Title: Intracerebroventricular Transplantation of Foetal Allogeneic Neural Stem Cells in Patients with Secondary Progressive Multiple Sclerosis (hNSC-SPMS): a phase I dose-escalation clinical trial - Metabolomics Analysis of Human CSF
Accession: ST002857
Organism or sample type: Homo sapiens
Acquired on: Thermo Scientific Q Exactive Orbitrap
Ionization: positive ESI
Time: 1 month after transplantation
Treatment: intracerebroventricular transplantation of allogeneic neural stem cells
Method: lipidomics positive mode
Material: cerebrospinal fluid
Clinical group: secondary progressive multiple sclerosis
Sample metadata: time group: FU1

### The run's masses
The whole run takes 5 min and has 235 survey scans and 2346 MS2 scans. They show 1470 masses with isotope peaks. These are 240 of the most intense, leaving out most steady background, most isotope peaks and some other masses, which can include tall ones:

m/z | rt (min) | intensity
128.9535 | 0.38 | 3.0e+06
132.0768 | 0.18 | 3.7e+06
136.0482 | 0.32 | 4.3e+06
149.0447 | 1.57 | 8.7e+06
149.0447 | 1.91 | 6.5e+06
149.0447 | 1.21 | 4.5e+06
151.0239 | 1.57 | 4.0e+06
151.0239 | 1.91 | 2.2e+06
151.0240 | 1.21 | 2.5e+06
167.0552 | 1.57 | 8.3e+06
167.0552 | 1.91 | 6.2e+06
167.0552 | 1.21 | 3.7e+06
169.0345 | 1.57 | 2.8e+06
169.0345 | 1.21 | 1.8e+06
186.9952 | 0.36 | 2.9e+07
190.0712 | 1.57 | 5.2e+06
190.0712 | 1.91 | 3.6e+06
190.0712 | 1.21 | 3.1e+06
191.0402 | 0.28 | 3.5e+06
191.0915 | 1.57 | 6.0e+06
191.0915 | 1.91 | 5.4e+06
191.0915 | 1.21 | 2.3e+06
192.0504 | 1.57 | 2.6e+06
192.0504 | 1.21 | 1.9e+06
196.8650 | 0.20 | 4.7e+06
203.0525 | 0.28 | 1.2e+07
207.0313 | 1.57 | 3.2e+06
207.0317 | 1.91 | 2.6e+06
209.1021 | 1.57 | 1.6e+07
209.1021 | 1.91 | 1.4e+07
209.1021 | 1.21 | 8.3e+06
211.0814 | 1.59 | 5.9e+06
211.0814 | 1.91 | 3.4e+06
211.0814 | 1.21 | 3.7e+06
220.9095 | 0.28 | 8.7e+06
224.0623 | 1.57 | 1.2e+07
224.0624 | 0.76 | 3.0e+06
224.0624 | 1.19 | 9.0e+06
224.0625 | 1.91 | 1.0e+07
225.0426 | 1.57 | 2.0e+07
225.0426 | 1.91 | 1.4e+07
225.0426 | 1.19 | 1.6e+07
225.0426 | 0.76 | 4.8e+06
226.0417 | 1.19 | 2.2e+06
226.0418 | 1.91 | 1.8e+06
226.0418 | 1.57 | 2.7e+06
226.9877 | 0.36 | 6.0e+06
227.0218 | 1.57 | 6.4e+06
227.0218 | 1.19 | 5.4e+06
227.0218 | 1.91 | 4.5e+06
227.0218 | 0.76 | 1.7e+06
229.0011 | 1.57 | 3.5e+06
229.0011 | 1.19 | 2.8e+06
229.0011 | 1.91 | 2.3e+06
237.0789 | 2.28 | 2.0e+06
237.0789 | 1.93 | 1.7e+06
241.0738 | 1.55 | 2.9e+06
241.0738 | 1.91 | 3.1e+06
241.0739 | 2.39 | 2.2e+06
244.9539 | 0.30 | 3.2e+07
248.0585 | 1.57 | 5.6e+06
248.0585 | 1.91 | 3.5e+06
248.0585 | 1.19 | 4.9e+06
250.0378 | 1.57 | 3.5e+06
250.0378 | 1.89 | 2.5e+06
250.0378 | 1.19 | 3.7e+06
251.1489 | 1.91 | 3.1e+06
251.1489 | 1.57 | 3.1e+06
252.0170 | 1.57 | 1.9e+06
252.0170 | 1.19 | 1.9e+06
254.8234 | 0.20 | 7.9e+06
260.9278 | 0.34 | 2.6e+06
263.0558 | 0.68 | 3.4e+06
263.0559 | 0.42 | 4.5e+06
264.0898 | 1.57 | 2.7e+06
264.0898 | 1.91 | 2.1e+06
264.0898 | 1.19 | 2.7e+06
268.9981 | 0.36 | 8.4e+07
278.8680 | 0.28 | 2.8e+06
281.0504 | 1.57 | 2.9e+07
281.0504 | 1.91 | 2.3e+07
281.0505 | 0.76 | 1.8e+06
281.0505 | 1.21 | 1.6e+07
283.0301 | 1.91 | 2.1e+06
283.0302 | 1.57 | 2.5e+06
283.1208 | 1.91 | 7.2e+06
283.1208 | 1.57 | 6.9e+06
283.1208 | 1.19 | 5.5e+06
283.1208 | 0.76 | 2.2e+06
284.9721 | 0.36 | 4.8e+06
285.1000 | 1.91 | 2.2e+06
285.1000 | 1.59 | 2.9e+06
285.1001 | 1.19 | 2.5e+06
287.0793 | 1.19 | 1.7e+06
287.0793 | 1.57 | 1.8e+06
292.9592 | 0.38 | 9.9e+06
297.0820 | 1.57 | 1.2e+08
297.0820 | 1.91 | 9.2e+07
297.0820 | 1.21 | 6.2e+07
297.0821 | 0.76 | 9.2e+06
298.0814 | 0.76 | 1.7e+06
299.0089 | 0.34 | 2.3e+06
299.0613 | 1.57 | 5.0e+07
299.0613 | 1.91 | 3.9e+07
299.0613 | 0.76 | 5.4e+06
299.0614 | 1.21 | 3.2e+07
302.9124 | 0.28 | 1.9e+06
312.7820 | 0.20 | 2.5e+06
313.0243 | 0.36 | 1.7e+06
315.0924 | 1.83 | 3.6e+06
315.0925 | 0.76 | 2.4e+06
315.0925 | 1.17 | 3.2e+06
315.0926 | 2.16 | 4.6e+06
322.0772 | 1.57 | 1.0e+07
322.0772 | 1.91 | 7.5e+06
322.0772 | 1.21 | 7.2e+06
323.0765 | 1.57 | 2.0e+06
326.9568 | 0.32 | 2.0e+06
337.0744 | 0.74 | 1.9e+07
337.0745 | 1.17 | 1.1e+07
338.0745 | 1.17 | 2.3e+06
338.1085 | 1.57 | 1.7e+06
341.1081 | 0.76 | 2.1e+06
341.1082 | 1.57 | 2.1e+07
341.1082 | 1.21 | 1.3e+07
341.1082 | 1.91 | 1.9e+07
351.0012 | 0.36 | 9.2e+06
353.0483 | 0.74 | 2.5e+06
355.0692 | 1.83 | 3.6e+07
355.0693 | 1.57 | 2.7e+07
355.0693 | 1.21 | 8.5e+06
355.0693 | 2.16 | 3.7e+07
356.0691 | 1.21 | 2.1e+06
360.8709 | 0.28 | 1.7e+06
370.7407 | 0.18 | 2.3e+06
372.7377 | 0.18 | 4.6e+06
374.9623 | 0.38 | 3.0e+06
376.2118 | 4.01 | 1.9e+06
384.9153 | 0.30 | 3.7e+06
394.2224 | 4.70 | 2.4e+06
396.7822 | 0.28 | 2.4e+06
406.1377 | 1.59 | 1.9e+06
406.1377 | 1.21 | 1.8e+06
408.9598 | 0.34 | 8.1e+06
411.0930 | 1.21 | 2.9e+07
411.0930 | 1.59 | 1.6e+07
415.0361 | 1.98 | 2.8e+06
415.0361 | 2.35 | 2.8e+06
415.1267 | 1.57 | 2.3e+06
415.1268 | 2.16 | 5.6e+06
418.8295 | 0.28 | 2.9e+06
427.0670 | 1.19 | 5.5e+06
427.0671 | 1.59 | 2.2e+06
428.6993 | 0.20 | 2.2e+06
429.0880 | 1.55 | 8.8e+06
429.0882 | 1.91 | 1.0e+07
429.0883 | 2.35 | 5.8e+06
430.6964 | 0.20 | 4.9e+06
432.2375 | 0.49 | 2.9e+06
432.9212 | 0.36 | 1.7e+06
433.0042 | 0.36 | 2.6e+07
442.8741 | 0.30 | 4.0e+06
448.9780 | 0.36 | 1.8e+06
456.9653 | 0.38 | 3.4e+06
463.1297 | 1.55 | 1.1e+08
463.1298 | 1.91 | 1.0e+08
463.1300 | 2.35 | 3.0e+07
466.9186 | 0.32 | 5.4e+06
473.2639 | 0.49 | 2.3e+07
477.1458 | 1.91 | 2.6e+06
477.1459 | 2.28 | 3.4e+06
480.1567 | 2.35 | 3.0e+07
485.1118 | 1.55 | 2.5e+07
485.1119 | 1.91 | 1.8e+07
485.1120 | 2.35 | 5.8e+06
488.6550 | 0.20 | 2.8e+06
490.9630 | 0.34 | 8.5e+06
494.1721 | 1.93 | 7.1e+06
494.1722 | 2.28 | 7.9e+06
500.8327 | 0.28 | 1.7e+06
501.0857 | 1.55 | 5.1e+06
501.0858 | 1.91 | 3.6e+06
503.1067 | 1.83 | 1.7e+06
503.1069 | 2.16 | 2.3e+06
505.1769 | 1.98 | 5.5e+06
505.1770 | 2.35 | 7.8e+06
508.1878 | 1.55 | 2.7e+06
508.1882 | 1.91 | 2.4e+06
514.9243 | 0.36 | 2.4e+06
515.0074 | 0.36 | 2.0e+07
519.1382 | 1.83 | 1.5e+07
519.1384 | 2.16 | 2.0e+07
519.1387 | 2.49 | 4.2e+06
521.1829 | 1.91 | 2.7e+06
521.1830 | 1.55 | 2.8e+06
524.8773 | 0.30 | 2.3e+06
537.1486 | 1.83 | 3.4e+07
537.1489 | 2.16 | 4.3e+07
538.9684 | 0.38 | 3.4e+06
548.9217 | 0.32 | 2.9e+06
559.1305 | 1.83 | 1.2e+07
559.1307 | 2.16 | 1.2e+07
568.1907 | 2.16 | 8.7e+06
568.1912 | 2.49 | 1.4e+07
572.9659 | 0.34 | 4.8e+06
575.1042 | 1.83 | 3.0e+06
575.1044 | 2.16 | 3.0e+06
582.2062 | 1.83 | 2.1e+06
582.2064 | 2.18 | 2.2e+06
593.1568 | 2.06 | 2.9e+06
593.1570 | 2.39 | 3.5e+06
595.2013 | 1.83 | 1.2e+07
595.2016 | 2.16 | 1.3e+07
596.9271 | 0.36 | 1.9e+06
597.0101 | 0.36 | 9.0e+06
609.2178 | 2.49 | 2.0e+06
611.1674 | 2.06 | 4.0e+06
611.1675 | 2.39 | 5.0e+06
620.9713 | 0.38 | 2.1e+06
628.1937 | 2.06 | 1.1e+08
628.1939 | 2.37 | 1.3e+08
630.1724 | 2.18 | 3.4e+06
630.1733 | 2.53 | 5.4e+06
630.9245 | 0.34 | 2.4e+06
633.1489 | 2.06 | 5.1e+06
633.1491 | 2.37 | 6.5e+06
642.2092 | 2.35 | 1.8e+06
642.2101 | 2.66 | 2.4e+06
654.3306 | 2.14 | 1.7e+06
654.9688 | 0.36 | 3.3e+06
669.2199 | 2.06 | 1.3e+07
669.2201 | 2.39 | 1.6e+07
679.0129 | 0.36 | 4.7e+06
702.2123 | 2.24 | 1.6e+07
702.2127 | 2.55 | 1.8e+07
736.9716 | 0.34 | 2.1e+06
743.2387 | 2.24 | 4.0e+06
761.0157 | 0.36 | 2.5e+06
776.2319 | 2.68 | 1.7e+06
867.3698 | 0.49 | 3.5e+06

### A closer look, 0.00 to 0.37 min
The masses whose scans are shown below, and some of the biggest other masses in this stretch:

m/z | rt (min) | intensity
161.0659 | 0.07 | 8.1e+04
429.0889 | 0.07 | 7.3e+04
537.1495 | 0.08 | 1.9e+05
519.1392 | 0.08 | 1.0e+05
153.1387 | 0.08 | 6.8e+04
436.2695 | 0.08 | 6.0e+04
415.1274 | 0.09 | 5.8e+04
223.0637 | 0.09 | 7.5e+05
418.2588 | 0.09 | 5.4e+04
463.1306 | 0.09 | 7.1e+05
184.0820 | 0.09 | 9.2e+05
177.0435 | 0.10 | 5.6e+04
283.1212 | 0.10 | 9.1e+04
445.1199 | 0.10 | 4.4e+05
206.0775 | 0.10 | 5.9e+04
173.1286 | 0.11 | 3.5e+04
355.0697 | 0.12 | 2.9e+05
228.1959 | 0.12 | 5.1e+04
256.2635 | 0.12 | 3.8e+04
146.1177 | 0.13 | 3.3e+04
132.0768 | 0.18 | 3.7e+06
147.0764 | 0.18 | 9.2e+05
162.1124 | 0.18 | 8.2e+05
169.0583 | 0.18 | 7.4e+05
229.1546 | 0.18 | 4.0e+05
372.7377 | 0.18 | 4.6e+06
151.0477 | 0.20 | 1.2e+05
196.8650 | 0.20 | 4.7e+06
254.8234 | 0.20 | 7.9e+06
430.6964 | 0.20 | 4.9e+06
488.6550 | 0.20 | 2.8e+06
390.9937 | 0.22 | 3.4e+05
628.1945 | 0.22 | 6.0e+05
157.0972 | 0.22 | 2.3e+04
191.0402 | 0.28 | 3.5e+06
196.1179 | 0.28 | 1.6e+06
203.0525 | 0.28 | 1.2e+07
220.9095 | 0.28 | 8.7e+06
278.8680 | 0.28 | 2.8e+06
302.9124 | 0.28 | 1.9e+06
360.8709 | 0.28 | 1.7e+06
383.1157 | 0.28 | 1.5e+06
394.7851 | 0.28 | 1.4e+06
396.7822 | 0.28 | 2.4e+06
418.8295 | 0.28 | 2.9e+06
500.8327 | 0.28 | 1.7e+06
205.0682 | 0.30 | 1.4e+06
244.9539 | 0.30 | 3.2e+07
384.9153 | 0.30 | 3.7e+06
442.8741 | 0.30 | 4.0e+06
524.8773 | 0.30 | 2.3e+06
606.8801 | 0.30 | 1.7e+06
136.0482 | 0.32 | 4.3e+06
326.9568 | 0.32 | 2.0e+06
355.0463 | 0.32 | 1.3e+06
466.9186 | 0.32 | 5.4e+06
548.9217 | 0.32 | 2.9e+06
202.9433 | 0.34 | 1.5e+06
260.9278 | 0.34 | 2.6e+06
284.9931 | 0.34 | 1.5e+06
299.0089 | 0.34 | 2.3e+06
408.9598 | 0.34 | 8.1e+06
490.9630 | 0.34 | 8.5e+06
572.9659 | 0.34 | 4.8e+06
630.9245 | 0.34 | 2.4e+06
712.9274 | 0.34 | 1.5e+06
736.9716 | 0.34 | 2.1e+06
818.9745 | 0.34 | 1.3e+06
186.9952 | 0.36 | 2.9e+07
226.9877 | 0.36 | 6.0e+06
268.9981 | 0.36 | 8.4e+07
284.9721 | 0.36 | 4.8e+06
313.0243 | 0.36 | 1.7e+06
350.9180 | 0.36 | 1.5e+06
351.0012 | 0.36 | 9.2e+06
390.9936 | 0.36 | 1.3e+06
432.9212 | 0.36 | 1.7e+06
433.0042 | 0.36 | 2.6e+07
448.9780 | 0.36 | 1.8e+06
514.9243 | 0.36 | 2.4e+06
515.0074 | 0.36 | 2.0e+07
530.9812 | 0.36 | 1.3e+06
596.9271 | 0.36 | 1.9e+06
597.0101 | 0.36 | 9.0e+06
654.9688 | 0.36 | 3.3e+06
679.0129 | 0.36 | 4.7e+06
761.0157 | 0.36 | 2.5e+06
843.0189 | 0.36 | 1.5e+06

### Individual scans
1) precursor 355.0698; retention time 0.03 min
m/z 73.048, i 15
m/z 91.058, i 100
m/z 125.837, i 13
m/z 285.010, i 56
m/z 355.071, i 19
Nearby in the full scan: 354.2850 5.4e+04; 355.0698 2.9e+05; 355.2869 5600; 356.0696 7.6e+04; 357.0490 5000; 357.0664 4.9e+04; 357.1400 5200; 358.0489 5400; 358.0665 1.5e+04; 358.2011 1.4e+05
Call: Reads as siloxane background ion. Estimated probability 0.95.

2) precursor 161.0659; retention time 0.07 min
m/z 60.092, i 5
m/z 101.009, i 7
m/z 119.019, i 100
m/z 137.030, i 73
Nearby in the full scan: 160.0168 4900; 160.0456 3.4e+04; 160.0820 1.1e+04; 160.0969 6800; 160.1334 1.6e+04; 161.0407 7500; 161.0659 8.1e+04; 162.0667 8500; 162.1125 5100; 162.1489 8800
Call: Probably not a sample metabolite as such: magnesium adduct ion, MgC5H13O4+. Estimated probability 0.81.

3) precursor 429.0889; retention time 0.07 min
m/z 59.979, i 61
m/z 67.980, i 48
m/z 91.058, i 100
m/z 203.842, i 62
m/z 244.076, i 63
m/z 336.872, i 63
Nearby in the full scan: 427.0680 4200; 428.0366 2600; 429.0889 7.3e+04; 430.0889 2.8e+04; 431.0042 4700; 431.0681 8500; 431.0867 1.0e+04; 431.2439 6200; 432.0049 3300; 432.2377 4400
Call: Reads as inorganic or metal-containing ion. Estimated probability 0.65.

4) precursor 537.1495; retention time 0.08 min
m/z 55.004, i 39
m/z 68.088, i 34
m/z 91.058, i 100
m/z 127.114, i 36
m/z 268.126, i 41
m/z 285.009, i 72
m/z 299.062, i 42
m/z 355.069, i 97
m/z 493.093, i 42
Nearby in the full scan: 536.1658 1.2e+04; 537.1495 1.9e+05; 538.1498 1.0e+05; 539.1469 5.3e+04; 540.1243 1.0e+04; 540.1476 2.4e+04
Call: Reads as siloxane background ion. Estimated probability 0.95.

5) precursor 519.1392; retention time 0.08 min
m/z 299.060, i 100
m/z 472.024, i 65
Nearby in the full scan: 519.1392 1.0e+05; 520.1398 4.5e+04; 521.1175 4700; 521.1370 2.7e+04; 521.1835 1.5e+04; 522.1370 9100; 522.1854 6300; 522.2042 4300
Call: Reads as siloxane background ion. A better scan would help confirm this. Estimated probability 0.93.

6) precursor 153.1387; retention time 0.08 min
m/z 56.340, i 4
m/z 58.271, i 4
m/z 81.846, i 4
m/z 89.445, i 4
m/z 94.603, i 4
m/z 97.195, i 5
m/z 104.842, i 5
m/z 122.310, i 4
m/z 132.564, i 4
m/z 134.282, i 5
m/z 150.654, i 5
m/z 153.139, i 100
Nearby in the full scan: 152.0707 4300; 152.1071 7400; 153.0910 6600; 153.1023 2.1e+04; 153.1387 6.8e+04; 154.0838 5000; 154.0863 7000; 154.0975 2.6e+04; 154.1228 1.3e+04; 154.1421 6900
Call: The ion is C9H17N2+. A better scan would help confirm this.

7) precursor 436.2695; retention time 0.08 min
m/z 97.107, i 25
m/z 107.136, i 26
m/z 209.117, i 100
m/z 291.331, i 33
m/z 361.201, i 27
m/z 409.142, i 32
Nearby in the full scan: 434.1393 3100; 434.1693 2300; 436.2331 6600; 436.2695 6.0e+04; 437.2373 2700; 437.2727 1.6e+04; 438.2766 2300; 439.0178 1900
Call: Best ion formula, uncertain: C24H38NO6+. Estimated probability 0.52.
Candidates for C24H37NO6 [M+H]+, with the chance of each:
- CNCCOC(=O)C=C1CCC2C(C(=O)CC3C2(C)CCC(O)C3(C)C(=O)OC)C1C: 0.10
- something else: 0.90
Fragment ions:
- 361.201 C21H29O5+
- 209.117 C12H17O3+

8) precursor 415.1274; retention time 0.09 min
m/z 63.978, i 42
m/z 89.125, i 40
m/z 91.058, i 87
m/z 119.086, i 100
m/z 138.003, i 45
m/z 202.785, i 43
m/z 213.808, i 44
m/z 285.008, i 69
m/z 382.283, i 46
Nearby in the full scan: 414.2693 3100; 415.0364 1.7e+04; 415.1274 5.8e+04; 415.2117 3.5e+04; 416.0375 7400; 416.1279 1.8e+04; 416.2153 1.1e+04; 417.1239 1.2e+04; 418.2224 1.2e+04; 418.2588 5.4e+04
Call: Reads as siloxane background ion. A better scan would help confirm this. Estimated probability 0.93.

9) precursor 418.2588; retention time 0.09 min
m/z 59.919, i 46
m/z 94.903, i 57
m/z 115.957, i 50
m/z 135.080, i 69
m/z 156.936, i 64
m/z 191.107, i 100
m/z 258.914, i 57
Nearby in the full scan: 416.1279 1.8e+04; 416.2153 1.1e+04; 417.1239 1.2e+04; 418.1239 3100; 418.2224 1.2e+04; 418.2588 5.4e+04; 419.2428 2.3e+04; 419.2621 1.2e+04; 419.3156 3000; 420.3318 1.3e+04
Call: Best ion formula, uncertain: C24H36NO5+. A better scan would help confirm this. Much of the strong signal is not assigned to this ion.

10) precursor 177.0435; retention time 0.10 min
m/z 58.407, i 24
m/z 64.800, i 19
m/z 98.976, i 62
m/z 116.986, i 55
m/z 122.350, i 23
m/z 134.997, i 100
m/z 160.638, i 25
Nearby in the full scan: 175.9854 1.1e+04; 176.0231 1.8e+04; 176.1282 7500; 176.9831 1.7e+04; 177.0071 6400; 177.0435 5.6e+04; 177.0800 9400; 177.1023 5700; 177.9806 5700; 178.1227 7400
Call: Probably not a sample metabolite as such: calcium adduct ion, CaC5H13O4+. Estimated probability 0.96.

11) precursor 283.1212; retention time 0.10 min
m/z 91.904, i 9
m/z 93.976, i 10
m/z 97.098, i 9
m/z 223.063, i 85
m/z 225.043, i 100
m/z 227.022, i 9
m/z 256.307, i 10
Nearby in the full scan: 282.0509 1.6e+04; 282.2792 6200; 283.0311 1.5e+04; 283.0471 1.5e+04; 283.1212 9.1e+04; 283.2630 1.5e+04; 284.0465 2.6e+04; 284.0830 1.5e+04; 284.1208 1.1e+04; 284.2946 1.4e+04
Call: Reads as siloxane background ion. Estimated probability 0.95.

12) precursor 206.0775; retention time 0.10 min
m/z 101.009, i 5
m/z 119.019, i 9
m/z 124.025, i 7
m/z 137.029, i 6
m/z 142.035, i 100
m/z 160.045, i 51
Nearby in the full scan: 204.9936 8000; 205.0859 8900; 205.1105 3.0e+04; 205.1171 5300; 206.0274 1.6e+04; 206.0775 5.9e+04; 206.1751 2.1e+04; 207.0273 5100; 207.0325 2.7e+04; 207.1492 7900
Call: Probably not a sample metabolite as such: magnesium adduct ion, MgC8H12N3O2+. Estimated probability 0.63.

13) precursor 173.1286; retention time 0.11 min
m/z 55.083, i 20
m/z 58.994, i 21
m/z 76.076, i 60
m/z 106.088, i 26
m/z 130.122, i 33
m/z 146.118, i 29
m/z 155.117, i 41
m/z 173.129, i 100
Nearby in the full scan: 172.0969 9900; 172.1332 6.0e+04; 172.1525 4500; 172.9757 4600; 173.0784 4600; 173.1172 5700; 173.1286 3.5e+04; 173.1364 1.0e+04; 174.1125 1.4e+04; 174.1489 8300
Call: The ion is C8H17N2O2+. A better scan would help confirm this. Estimated probability 0.97.
Fragment ions:
- 173.129 C8H17N2O2+ precursor
- 146.118 C7H16NO2+
- 130.122 C7H16NO+
- 76.076 C3H10NO+

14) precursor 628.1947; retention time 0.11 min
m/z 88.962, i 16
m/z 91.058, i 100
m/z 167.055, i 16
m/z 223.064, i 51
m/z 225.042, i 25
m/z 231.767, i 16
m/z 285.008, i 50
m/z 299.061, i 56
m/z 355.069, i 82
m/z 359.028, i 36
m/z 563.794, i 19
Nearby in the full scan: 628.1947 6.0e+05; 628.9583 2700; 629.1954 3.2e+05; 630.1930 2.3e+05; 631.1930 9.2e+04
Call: Reads as siloxane background ion. Estimated probability 0.95.

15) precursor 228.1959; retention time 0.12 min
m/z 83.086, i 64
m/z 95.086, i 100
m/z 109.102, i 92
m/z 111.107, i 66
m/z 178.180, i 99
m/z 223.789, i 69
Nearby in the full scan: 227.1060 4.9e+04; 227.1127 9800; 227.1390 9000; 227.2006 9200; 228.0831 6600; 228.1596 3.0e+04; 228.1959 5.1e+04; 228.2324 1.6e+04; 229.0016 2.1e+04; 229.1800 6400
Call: The ion is C13H26NO2+. Estimated probability 0.94.
Fragment ions:
- 109.102 C8H13+
- 95.086 C7H11+
- 83.086 C6H11+

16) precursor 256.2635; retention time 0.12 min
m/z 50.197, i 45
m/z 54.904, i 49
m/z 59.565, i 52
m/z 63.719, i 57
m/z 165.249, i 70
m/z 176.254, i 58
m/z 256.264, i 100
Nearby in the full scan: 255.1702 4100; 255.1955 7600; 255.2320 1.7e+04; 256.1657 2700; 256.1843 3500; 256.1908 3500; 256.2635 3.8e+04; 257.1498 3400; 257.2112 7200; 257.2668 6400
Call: Best ion formula, uncertain: C16H34NO+. A better scan would help confirm this. Much of the strong signal is not assigned to this ion.

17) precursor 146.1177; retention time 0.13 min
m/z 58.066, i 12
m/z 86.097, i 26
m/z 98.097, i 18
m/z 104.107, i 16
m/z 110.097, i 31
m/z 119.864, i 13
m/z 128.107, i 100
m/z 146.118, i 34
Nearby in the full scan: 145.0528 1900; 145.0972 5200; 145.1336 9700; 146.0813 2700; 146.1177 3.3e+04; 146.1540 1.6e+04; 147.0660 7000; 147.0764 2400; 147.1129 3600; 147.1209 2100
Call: The ion is C7H16NO2+. Estimated probability 1.00.
Fragment ions:
- 146.118 C7H16NO2+ precursor
- 128.107 C7H14NO+
- 110.097 C7H12N+
- 104.107 C5H14NO+
- 98.097 C6H12N+
- 86.097 C5H12N+
- 58.066 C3H8N+

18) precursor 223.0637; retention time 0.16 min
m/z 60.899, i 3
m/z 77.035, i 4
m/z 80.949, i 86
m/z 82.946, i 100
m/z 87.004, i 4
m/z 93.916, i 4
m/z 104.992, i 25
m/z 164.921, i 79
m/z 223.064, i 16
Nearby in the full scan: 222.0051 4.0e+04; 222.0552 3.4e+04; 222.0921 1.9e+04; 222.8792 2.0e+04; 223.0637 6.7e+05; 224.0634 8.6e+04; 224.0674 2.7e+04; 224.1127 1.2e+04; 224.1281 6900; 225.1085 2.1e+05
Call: Reads as inorganic or metal-containing ion. Estimated probability 0.80.

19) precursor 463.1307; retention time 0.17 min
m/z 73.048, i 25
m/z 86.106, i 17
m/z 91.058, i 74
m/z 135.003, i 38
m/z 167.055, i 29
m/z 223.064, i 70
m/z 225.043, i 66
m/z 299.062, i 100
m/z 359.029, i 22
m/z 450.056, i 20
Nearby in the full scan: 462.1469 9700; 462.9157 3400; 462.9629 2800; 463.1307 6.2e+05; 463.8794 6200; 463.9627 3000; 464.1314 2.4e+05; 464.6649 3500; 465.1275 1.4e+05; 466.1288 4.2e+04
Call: Reads as siloxane background ion. Estimated probability 0.90.

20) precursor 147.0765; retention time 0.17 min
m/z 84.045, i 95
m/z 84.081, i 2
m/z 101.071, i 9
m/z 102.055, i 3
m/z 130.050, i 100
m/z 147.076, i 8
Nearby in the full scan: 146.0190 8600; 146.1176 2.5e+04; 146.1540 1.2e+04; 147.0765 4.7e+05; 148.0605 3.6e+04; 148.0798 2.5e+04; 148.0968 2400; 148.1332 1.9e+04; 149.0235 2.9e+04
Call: Level 2: Glutamine | C5H10N2O3 | [M+H]+ | N=C(O)CCC(N)C(=O)O. Compound class: Organic acids and derivatives > Carboxylic acids and derivatives.
Fragment ions:
- 147.076 C5H11N2O3+ precursor
- 130.050 C5H8NO3+
- 102.055 C4H8NO2+
- 101.071 C4H9N2O+
- 84.045 C4H6NO+

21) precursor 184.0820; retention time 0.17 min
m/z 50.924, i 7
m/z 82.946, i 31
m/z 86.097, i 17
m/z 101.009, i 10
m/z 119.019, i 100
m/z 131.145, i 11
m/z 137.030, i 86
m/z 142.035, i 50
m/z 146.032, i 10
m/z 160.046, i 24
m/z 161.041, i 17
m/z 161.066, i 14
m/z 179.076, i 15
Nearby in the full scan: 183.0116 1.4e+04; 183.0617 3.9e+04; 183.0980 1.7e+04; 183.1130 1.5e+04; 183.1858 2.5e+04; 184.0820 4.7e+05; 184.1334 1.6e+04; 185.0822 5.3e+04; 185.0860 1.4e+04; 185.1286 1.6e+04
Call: Probably not a sample metabolite as such: magnesium adduct ion, MgC7H14NO3+. Estimated probability 0.67.

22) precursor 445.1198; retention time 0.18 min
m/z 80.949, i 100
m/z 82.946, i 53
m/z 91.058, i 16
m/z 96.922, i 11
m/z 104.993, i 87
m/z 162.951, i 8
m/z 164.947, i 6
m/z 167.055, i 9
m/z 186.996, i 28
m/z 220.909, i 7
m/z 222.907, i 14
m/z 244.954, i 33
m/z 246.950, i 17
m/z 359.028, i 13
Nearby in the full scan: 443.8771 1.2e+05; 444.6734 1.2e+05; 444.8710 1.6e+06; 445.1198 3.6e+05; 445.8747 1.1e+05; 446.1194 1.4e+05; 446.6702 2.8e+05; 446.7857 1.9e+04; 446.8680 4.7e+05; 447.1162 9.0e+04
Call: Best ion formula, uncertain: C20H26KN2O5S+. A better scan would help confirm this. Much of the strong signal is not assigned to this ion. The spectrum may be mixed.

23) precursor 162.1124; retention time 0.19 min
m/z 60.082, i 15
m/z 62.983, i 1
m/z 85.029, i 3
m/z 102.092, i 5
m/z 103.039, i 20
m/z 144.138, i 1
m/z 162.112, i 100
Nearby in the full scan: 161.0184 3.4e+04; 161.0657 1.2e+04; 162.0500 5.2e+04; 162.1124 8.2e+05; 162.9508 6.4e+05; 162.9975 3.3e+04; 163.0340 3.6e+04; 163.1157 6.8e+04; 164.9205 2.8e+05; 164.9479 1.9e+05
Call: The ion is C7H16NO3+. Estimated probability 1.00.
Fragment ions:
- 162.112 C7H16NO3+ precursor
- 103.039 C4H7O3+
- 102.092 C5H12NO+
- 85.029 C4H5O2+
- 60.082 C3H10N+

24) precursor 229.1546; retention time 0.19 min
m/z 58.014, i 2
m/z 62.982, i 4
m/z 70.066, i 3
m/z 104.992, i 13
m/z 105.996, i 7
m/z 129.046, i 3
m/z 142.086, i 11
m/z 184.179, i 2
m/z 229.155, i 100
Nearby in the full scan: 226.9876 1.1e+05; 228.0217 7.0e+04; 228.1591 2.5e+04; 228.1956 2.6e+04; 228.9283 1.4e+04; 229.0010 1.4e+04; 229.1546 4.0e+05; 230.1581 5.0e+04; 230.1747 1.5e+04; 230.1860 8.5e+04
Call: The ion is C11H21N2O3+. A better scan would help confirm this.

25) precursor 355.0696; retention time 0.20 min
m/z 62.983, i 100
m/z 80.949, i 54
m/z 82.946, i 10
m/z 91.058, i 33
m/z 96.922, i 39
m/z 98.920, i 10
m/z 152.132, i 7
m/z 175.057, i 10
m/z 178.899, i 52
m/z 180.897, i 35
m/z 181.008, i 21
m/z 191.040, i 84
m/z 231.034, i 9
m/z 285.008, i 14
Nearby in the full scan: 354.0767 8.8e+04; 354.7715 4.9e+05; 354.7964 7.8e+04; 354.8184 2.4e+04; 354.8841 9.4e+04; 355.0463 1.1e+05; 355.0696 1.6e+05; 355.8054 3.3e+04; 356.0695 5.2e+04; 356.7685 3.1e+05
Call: Reads as siloxane background ion. A better scan would help confirm this. Estimated probability 0.93. The spectrum may be mixed.

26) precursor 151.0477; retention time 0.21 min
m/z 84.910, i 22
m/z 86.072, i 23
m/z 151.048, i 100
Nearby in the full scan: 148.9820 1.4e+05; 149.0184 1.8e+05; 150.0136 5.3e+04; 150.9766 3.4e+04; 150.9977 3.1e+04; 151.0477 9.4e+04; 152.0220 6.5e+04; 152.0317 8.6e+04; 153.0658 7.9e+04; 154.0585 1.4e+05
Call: Best ion formula, uncertain: C5H8N2NaO2+. This ion alone may not settle the call.

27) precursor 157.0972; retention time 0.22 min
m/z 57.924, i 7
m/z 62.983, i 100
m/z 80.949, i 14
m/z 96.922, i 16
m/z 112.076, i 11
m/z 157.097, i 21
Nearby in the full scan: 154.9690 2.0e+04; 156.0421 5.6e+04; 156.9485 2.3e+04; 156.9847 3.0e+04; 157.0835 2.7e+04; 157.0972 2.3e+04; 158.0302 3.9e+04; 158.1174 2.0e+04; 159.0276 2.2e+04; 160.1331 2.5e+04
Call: The ion is C7H13N2O2+. A better scan would help confirm this. Much of the strong signal is not assigned to this ion. The spectrum may be mixed.

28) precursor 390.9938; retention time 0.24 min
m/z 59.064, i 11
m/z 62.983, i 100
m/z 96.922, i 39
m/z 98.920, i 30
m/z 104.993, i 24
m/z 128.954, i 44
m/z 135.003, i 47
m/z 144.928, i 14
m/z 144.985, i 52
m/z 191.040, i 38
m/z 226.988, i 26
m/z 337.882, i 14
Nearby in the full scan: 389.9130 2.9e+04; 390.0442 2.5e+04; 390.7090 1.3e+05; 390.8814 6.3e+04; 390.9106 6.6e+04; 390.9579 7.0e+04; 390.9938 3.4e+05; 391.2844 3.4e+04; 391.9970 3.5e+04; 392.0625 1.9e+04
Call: Reads as inorganic or metal-containing ion. Estimated probability 0.80. The spectrum may be mixed.

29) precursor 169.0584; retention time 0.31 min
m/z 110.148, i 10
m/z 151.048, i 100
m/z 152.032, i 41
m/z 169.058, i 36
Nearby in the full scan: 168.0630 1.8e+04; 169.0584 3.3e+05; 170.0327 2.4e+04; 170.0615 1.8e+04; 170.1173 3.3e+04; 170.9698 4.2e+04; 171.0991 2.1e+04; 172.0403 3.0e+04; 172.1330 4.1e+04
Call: Comes out with scan 20, and the two masses fit one molecule, C5H10N2O3, as [M+H]+ there and [M+Na]+ here. [M+Na]+ of C5H10N2O3; a weak lead is Glutamine, NC(=O)CCC(N)C(=O)O or something close to it. Estimated probability 0.53.
Candidates for C5H10N2O3 [M+Na]+, with the chance of each:
- Glutamine, NC(=O)CCC(N)C(=O)O: 0.48
- Isoglutamine, NC(=O)C(N)CCC(=O)O: 0.04
- something else: 0.48
Fragment ions:
- 169.058 C5H10N2NaO3+ precursor
- 152.032 C5H7NNaO3+
- 151.048 C5H8N2NaO2+

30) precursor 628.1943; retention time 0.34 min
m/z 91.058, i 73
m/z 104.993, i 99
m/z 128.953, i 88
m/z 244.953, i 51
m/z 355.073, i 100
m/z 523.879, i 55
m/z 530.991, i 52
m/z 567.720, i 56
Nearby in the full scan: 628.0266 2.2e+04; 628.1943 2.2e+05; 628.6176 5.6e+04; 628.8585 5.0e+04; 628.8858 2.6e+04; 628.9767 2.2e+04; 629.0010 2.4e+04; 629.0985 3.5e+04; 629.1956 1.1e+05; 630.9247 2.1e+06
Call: Reads as siloxane background ion. A better scan would help confirm this. Estimated probability 0.93.

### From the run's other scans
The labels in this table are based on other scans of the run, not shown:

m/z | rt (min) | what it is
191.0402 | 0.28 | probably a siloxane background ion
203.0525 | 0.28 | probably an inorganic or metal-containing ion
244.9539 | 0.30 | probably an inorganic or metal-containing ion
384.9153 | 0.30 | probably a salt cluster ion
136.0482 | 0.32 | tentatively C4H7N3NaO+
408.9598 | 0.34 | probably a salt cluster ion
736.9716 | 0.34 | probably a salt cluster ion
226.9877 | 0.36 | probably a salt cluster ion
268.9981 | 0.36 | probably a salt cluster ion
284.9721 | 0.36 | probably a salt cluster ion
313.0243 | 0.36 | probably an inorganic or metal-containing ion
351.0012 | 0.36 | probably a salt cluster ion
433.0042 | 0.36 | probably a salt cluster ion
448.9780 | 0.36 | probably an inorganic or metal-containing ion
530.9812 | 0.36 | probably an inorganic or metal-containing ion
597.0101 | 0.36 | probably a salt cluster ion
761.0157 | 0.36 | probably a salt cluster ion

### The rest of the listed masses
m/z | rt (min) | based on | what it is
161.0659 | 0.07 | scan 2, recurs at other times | probably a magnesium adduct ion (perhaps background, or a peak's tail)
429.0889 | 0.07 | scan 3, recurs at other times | probably an inorganic or metal-containing ion (perhaps background, or a peak's tail)
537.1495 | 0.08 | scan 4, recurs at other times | probably a siloxane background ion (perhaps background, or a peak's tail)
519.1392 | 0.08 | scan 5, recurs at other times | probably a siloxane background ion (perhaps background, or a peak's tail)
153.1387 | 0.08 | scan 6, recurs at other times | probably C9H17N2+ (perhaps background, or a peak's tail)
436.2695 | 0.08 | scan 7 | tentatively C24H38NO6+
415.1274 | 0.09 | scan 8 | probably a siloxane background ion
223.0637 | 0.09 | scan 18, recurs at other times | probably an inorganic or metal-containing ion (perhaps background, or a peak's tail)
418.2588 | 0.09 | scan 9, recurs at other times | tentatively C24H36NO5+ (the spectrum may be mixed) (perhaps background, or a peak's tail)
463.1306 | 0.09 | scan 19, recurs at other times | probably a siloxane background ion (perhaps background, or a peak's tail)
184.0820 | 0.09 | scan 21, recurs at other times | probably a magnesium adduct ion (perhaps background, or a peak's tail)
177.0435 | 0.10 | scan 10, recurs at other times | probably a calcium adduct ion (perhaps background, or a peak's tail)
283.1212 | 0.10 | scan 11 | probably a siloxane background ion
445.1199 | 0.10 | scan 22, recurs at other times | tentatively C20H26KN2O5S+ (the spectrum may be mixed) (perhaps background, or a peak's tail)
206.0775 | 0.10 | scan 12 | probably a magnesium adduct ion
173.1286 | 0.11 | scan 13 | probably C8H17N2O2+
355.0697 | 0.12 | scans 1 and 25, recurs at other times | probably a siloxane background ion (perhaps background, or a peak's tail)
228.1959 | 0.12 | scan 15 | C13H26NO2+
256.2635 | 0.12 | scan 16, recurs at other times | tentatively C16H34NO+ (the spectrum may be mixed) (perhaps background, or a peak's tail)
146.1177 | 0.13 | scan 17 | C7H16NO2+
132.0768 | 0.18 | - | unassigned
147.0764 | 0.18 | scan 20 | putatively Glutamine, C5H10N2O3 [M+H]+
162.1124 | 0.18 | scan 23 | C7H16NO3+
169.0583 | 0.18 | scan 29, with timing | probably [M+Na]+ of the molecule that gives 147.0764 (putatively Glutamine)
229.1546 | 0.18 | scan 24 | probably C11H21N2O3+
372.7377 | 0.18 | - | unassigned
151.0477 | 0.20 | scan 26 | tentatively C5H8N2NaO2+
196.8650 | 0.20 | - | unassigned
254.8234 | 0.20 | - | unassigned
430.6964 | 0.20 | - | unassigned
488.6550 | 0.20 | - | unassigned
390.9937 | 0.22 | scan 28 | probably an inorganic or metal-containing ion
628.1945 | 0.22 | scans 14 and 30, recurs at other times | probably a siloxane background ion (perhaps background, or a peak's tail)
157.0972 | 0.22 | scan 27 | probably C7H13N2O2+ (the spectrum may be mixed)
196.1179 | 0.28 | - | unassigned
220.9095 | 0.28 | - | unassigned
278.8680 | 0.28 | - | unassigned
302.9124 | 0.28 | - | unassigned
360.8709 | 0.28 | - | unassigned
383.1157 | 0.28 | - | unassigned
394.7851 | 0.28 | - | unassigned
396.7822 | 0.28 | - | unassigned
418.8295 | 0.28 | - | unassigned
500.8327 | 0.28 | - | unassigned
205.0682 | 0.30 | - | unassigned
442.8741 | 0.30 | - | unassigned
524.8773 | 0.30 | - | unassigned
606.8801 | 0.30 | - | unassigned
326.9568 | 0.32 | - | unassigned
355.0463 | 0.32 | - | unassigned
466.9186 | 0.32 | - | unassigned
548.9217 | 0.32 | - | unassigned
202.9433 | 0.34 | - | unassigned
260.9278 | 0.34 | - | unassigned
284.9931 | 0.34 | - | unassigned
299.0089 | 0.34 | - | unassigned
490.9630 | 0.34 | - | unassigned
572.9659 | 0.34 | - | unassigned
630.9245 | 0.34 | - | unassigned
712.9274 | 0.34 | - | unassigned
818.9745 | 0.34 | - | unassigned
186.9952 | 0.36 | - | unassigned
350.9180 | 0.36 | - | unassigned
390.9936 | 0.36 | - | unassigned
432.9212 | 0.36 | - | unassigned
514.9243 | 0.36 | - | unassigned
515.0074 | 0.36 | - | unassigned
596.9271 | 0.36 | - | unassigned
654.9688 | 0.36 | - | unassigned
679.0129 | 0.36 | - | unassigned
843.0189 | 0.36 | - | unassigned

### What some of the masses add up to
- At 0.18 min, 2 masses probably come from one molecule, putatively Glutamine (C5H10N2O3): 147.0764 [M+H]+ and 169.0583 [M+Na]+.